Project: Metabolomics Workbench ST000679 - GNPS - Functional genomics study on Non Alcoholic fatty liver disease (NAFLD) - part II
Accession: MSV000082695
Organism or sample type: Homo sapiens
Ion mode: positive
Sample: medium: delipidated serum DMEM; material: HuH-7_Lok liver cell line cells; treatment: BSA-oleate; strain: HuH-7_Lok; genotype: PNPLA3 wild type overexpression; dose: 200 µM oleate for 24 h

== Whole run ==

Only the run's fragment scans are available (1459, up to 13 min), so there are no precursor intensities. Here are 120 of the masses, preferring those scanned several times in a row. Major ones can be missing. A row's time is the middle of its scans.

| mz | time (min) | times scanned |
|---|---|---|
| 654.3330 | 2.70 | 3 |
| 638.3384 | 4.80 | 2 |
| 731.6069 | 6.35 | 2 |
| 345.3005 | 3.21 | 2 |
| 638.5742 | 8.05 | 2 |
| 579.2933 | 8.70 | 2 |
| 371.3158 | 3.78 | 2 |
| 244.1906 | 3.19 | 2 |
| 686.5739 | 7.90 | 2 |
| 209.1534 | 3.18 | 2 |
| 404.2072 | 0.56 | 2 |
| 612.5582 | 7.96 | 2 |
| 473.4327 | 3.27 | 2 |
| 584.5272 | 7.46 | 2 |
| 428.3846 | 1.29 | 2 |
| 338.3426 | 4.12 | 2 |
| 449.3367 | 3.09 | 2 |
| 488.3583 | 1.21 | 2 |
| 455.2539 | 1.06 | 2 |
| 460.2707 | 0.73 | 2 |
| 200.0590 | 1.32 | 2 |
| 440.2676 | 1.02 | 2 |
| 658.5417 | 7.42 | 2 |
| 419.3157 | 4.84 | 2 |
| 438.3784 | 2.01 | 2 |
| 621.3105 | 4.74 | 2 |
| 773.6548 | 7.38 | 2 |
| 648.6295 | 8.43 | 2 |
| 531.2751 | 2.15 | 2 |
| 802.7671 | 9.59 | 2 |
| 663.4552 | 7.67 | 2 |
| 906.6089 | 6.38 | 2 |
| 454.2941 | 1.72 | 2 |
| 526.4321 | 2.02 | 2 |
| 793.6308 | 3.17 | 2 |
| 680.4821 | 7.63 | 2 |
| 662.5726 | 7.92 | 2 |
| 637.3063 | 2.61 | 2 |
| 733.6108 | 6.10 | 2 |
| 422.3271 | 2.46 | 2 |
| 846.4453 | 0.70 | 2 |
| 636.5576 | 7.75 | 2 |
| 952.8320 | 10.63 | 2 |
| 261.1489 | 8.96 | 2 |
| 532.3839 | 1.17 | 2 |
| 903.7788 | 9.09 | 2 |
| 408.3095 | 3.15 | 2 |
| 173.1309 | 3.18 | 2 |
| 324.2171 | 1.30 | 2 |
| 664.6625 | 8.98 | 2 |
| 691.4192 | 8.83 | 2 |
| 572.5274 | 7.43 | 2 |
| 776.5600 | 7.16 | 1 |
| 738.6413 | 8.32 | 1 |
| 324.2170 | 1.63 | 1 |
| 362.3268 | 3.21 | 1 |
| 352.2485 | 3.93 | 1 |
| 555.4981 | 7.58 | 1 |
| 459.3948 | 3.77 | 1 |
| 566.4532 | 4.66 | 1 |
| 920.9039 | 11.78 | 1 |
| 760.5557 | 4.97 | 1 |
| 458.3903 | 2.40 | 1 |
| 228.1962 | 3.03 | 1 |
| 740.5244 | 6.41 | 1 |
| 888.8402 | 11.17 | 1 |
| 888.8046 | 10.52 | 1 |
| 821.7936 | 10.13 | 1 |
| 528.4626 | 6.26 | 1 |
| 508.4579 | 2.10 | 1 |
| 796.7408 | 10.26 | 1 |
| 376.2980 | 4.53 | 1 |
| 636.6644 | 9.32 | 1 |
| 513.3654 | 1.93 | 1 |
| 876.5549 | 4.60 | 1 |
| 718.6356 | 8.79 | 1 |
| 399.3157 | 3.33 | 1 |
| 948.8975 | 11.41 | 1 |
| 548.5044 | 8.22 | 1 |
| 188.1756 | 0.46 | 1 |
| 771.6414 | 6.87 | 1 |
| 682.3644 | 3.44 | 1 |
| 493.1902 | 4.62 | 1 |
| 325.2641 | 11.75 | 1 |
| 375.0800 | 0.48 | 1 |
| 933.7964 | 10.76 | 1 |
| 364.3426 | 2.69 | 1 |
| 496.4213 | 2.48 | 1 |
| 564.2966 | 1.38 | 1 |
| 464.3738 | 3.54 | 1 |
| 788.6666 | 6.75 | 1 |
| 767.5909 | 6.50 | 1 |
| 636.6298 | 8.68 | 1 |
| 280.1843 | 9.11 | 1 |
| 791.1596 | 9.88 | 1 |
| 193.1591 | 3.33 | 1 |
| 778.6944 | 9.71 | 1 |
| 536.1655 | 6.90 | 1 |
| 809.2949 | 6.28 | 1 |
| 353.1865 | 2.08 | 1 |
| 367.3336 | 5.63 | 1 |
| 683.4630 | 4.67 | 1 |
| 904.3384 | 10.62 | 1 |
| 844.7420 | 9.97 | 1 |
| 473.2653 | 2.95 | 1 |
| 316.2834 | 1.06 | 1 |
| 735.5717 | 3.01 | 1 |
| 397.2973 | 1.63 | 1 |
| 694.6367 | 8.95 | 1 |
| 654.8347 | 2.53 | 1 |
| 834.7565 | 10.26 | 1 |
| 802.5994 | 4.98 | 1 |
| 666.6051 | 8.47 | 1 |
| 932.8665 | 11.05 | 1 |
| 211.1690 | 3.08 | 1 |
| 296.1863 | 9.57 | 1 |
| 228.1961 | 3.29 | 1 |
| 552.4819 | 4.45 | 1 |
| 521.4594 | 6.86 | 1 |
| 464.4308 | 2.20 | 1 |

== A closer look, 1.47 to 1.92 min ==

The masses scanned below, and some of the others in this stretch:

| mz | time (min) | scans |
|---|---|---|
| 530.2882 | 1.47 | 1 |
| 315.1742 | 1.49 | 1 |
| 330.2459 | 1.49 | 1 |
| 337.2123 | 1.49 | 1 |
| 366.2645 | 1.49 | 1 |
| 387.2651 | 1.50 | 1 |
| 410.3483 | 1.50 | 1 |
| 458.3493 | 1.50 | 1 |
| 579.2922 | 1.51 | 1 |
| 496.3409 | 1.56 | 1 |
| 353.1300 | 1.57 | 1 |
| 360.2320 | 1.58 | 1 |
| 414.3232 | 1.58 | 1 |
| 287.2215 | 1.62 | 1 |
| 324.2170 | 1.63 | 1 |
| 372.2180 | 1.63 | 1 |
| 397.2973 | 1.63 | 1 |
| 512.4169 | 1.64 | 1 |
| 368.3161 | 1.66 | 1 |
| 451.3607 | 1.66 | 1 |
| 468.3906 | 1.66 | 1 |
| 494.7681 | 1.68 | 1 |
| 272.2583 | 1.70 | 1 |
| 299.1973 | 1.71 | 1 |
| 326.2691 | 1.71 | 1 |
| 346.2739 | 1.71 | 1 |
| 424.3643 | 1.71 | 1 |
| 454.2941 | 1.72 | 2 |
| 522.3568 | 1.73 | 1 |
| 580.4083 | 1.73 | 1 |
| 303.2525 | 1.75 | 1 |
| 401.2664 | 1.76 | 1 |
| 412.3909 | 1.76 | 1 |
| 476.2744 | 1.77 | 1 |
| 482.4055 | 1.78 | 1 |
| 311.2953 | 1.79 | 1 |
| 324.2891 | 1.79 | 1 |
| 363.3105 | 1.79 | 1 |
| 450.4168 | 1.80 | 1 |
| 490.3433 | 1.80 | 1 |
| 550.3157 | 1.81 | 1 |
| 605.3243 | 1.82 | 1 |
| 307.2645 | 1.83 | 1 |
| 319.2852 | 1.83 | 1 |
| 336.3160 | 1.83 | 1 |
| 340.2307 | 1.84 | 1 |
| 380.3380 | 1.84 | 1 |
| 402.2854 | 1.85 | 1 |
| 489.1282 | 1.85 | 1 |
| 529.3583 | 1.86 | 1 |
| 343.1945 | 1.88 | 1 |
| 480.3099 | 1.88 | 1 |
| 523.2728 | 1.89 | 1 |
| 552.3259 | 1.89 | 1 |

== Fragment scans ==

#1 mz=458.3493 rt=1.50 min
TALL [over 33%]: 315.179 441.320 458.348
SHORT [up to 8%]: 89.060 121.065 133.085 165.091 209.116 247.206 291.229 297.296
C25H48NO6+; most likely C25H44O6 as [M+NH4]+. No structure assigned. Confidence 0.99.
Assigned peaks:
458.348 = C25H48NO6+ precursor
441.320 = C25H45O6+ (NH3 lost)
315.179 = C16H27O6+
165.091 = C10H13O2+
121.065 = C8H9O+
Candidates for C25H44O6 [M+NH4]+, with the chance of each:
0.50 CCCCCCC(C)(C)c1ccc(OCCOCCOCCOCCOCCO)cc1
0.06 CCCCCCCCCc1ccc(OCCOCCOCCOCCOCCO)cc1
0.04 CCC(C)CCC(CC)c1ccc(OCCOCCOCCOCCOCCO)cc1
0.04 CCCCCC(C)(CC)c1ccc(OCCOCCOCCOCCOCCO)cc1
0.36 something else

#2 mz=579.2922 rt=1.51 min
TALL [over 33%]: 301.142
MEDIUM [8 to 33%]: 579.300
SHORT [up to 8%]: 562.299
Ion formula probably C32H44NaO8+. This scan alone may not settle the call. Confidence 0.77.
Assigned peaks:
579.300 = C32H44NaO8+ precursor
301.142 = C16H22NaO4+

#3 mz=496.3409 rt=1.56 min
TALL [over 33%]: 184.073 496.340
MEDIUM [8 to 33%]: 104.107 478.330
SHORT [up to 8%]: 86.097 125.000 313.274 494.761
Fragments are those of a lysophosphatidylcholine. Mass fits LPC 16:0, C24H50NO7P, as [M+H]+.
Assigned peaks:
496.340 = C24H51NO7P+ precursor
478.330 = C24H49NO6P+ (H2O lost)
313.274 = C19H37O3+
184.073 = C5H15NO4P+
125.000 = C2H6O4P+
104.107 = C5H14NO+

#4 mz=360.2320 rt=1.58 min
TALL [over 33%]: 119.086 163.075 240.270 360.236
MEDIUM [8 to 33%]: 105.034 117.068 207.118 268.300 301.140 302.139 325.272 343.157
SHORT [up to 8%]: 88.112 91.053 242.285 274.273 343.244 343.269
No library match. No formula scored well. Small ions: 119.086 C9H11+, 88.112 C5H14N+.

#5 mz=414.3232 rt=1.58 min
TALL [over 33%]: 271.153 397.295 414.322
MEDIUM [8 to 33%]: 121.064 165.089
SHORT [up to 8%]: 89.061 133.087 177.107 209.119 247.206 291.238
C23H44NO5+; most likely C23H40O5 as [M+NH4]+. No structure assigned. Confidence 0.94.
Assigned peaks:
414.322 = C23H44NO5+ precursor
397.295 = C23H41O5+ (NH3 lost)
271.153 = C14H23O5+
121.064 = C8H9O+

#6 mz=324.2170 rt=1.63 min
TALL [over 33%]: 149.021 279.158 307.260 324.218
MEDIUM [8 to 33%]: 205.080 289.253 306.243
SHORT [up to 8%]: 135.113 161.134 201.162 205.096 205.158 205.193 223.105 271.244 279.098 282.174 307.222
Ion formula probably C18H30NO4+. This scan alone may not settle the call.

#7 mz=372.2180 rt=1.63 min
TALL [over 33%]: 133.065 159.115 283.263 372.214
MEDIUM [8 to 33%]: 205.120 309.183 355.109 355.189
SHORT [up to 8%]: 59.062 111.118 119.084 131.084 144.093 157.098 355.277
Composition C22H30NO4+; not identified further.

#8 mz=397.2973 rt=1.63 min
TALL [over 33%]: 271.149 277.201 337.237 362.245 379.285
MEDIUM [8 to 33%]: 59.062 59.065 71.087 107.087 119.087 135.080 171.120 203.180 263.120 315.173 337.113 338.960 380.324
Elutes with scan 5, and together they fit one molecule, C23H40O5, as [M+NH4]+ there and [M+H]+ here. Without that clue: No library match. Ranked ion formulas (unconfirmed): C23H41O5+ 0.63. The first would be C23H40O5 as [M+H]+. Assuming C23H41O5+: peaks explained: 379.285 C23H39O4+, 337.237 C20H33O4+, 277.201 C14H29O5+, 203.180 C15H23+, 135.080 C9H11O+. Losses from the precursor: H2O to 379.285.

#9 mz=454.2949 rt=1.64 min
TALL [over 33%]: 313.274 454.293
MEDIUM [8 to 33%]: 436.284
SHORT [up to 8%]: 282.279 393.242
Lipid: LPE 16:0 (C21H44NO7P, [M+H]+).
Assigned peaks:
454.293 = C21H45NO7P+ precursor
436.284 = C21H43NO6P+ (H2O lost)
393.242 = C19H38O6P+ (C2H7NO lost)
313.274 = C19H37O3+
282.279 = C18H36NO+

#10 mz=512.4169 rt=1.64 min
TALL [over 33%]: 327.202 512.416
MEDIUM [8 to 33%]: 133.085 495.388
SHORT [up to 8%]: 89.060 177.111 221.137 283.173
C26H58NO8+; most likely C26H54O8 as [M+NH4]+. No structure assigned. Confidence 0.97. Class: Organooxygen compounds.
Assigned peaks:
512.416 = C26H58NO8+ precursor
495.388 = C26H55O8+ (NH3 lost)
327.202 = C14H31O8+
221.137 = C10H21O5+
177.111 = C8H17O4+
133.085 = C6H13O3+
89.060 = C4H9O2+
Candidates for C26H54O8 [M+NH4]+, with the chance of each:
0.18 Dodecylheptaglycol, CCCCCCCCCCCCOCCOCCOCCOCCOCCOCCOCCO
0.07 CCCCCCCCCCC(C)OCCOCCOCCOCCOCCOCCOCCO (in silico)
0.06 CCCCCCCC(CCCC)OCCOCCOCCOCCOCCOCCOCCO
0.69 something else

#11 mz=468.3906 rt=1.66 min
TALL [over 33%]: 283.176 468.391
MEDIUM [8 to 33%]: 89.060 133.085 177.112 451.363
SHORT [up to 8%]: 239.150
C24H54NO7+; most likely C24H50O7 as [M+NH4]+. No structure assigned. Confidence 0.98. Class: Organooxygen compounds.
Assigned peaks:
468.391 = C24H54NO7+ precursor
451.363 = C24H51O7+ (NH3 lost)
283.176 = C12H27O7+
Candidates for C24H50O7 [M+NH4]+, with the chance of each:
0.45 Hexaethylene glycol monododecyl ether, CCCCCCCCCCCCOCCOCCOCCOCCOCCOCCO
0.04 CCCCCCCCCCC(C)OCCOCCOCCOCCOCCOCCO (in silico)
0.03 CCCCCCCC(CCCC)OCCOCCOCCOCCOCCOCCO
0.48 something else

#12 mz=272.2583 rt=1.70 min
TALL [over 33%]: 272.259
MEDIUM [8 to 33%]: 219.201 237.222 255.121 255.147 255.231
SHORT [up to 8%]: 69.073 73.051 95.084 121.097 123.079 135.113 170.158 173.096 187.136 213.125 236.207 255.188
Composition C16H34NO2+; not identified further.

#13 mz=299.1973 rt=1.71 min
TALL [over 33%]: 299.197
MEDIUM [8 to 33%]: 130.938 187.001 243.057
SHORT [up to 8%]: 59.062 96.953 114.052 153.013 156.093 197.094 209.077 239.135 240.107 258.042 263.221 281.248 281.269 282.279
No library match. No formula scored well. Losses from the precursor: HCl to 263.221.

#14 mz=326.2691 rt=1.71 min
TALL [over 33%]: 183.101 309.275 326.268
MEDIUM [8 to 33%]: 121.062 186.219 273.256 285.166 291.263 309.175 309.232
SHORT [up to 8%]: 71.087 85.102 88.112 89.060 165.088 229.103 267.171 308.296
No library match. No formula scored well. Small ions: 89.060 C4H9O2+, 88.112 C5H14N+, 85.102 C6H13+.

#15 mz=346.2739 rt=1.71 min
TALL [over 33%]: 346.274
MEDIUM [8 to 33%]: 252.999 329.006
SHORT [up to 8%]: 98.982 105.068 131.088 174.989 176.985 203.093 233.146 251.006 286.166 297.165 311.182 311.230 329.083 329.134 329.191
Ion formula probably C22H36NO2+. This scan alone may not settle the call.

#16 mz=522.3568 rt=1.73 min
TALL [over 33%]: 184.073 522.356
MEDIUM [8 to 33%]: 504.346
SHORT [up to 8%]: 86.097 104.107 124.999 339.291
Fragments are those of a lysophosphatidylcholine. Mass fits LPC 18:1, C26H52NO7P, as [M+H]+.
Assigned peaks:
522.356 = C26H53NO7P+ precursor
504.346 = C26H51NO6P+ (H2O lost)
339.291 = C21H39O3+
184.073 = C5H15NO4P+
104.107 = C5H14NO+

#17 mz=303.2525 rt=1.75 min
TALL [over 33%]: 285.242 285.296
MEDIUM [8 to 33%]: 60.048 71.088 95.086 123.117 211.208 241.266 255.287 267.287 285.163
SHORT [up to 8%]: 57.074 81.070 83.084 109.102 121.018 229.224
Composition C17H35O4+; not identified further.

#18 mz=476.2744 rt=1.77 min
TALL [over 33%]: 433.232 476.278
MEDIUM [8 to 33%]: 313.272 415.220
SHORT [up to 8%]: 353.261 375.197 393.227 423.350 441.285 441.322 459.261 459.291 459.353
Appears at about the same time as scan 9, and together they fit one molecule, C21H44NO7P, as [M+H]+ there and [M+Na]+ here. Without that clue: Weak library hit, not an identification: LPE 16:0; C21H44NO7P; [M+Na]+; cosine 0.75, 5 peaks. No formula scored well.

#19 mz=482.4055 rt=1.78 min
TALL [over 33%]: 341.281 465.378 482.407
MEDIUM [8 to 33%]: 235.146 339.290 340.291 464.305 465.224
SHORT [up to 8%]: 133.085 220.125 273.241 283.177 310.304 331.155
Ion formula probably C25H56NO7+. This spectrum alone may not be enough to confirm it.

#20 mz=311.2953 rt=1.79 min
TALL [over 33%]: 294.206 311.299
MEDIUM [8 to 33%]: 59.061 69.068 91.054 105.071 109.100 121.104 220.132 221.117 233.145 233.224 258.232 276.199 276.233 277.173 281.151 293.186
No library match. No formula scored well. Small ions: 105.071 C8H9+, 91.054 C7H7+, 59.061 C2H7N2+. Commonly read as 91.054 (benzyl or tropylium), though other structures fit.

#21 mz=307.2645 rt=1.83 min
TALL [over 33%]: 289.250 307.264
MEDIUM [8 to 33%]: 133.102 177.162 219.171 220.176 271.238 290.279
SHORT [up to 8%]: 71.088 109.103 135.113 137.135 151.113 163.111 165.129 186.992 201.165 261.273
Ion formula probably C20H35O2+.

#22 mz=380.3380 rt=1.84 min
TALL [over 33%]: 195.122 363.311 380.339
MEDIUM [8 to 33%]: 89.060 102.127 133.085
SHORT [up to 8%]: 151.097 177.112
Likely 3,6,9,12-Tetraoxatetracosan-1-ol, CCCCCCCCCCCCOCCOCCOCCOCCO or a close isomer (C20H42O5, [M+NH4]+). Confidence 0.79.
Assigned peaks:
380.339 = C20H46NO5+ precursor
363.311 = C20H43O5+ (NH3 lost)
195.122 = C8H19O5+

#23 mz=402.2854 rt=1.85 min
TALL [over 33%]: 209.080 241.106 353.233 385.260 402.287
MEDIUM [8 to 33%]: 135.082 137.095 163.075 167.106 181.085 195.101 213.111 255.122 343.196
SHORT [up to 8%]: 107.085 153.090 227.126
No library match. No formula scored well. Losses from the precursor: NH3 to 385.260. Small ions: 107.085 C8H11+.

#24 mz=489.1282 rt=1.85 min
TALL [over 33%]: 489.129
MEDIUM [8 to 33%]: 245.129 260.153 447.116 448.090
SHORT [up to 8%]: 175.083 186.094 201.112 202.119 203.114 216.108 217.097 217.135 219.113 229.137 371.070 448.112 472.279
[M+H]+ of C21H21ClN6O6, probably C=CCN(CC=C)c1cc(NC(C)=O)c(N=Nc2c(Cl)cc([N+](=O)[O-])cc2[N+](=O)[O-])cc1OC. Confidence 0.72. Class: Benzene and substituted derivatives.
Assigned peaks:
489.129 = C21H22ClN6O6+ precursor
448.090 = C18H17ClN6O6+•
447.116 = C19H20ClN6O5+ (C2H2O lost)
260.153 = C15H20N2O2+•
216.108 = C7H14N5O3+
203.114 = C7H15N4O3+
202.119 = C8H16N3O3+
201.112 = C10H17O4+
175.083 = C5H11N4O3+
Candidates for C21H21ClN6O6 [M+H]+, with the chance of each:
0.72 C=CCN(CC=C)c1cc(NC(C)=O)c(N=Nc2c(Cl)cc([N+](=O)[O-])cc2[N+](=O)[O-])cc1OC
0.28 something else

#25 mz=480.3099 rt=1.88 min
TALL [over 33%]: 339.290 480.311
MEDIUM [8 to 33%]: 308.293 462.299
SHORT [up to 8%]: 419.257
Level 3: LPE 18:1 | C23H46NO7P | [M+H]+.
Assigned peaks:
480.311 = C23H47NO7P+ precursor
462.299 = C23H45NO6P+ (H2O lost)
419.257 = C21H40O6P+ (C2H7NO lost)
339.290 = C21H39O3+

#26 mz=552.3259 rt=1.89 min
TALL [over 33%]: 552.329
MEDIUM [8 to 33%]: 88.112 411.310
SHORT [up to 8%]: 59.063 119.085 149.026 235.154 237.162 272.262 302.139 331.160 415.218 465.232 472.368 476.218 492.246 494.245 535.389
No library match. No formula scored well. Losses from the precursor: SO3 to 472.368. Small ions: 119.085 C9H11+, 88.112 C5H14N+.

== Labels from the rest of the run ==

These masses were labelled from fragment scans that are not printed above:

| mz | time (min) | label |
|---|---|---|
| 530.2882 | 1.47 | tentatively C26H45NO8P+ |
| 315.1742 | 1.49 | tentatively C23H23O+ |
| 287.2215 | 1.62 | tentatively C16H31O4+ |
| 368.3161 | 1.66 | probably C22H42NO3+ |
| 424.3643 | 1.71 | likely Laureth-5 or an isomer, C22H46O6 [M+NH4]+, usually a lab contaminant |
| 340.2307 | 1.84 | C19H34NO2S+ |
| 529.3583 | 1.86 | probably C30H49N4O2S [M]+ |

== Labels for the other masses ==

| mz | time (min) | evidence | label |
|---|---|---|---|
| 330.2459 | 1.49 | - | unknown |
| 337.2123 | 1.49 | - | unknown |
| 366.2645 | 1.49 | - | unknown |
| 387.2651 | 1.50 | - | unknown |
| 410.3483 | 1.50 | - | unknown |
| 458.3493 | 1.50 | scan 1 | probably C25H44O6 [M+NH4]+ |
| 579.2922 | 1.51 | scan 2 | tentatively C32H44NaO8+ |
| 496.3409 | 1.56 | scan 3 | LPC 16:0, C24H50NO7P [M+H]+ |
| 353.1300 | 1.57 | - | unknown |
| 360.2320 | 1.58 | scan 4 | unknown |
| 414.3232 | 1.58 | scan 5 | probably C23H40O5 [M+NH4]+ |
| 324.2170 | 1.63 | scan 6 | tentatively C18H30NO4+ |
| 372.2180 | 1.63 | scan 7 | probably C22H30NO4+ |
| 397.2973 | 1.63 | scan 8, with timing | probably [M+H]+ of the molecule that gives 414.3232 (C23H40O5) |
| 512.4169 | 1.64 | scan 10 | probably C26H54O8 [M+NH4]+ |
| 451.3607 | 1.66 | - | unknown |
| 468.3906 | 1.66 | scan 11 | probably C24H50O7 [M+NH4]+ |
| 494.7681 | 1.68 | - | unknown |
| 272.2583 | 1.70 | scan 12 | probably C16H34NO2+ |
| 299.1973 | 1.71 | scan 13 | unknown |
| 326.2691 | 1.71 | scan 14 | unknown |
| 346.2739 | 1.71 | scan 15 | tentatively C22H36NO2+ |
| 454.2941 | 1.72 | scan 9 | LPE 16:0, C21H44NO7P [M+H]+ |
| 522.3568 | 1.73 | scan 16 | LPC 18:1, C26H52NO7P [M+H]+ |
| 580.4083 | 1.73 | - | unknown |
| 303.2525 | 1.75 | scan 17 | probably C17H35O4+ |
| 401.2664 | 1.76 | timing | probably [M+K]+ of the molecule that gives 380.3380 (likely 3,6,9,12-Tetraoxatetracosan-1-ol or an isomer), usually a lab contaminant |
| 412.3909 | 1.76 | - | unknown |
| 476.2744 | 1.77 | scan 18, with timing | probably [M+Na]+ of the molecule that gives 454.2941 (LPE 16:0) |
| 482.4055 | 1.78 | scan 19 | tentatively C25H56NO7+, in a PEG-type series, so probably a contaminant |
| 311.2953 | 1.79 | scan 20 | unknown |
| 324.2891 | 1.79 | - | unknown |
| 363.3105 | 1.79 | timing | probably [M+H]+ of the molecule that gives 380.3380 (likely 3,6,9,12-Tetraoxatetracosan-1-ol or an isomer), usually a lab contaminant |
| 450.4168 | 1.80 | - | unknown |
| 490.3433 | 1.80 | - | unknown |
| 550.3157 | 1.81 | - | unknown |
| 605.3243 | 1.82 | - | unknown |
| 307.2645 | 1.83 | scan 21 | tentatively C20H35O2+ |
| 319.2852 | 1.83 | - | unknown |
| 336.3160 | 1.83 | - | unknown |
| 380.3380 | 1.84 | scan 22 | likely 3,6,9,12-Tetraoxatetracosan-1-ol or an isomer, C20H42O5 [M+NH4]+, usually a lab contaminant |
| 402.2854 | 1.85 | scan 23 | unknown |
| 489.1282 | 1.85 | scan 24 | likely C=CCN(CC=C)c1cc(NC(C)=O)c(N=Nc2c(Cl)cc([N+](=O)[O-])cc2[N+](=O)[O-])cc1OC, C21H21ClN6O6 [M+H]+, usually a lab contaminant |
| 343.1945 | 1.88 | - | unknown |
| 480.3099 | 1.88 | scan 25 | LPE 18:1, C23H46NO7P [M+H]+ |
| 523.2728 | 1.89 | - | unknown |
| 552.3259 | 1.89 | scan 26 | unknown |

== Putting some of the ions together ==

- At 1.58 min, 2 masses probably come from one molecule, C23H40O5: 414.3232 [M+NH4]+ and 397.2973 [M+H]+.
- At 1.72 min, 2 masses probably come from one molecule, LPE 16:0 (C21H44NO7P): 454.2941 [M+H]+ and 476.2744 [M+Na]+.
- At 1.84 min, 3 masses probably come from one molecule, likely 3,6,9,12-Tetraoxatetracosan-1-ol or an isomer (C20H42O5), usually a lab contaminant: 380.3380 [M+NH4]+, 363.3105 [M+H]+ and 401.2664 [M+K]+.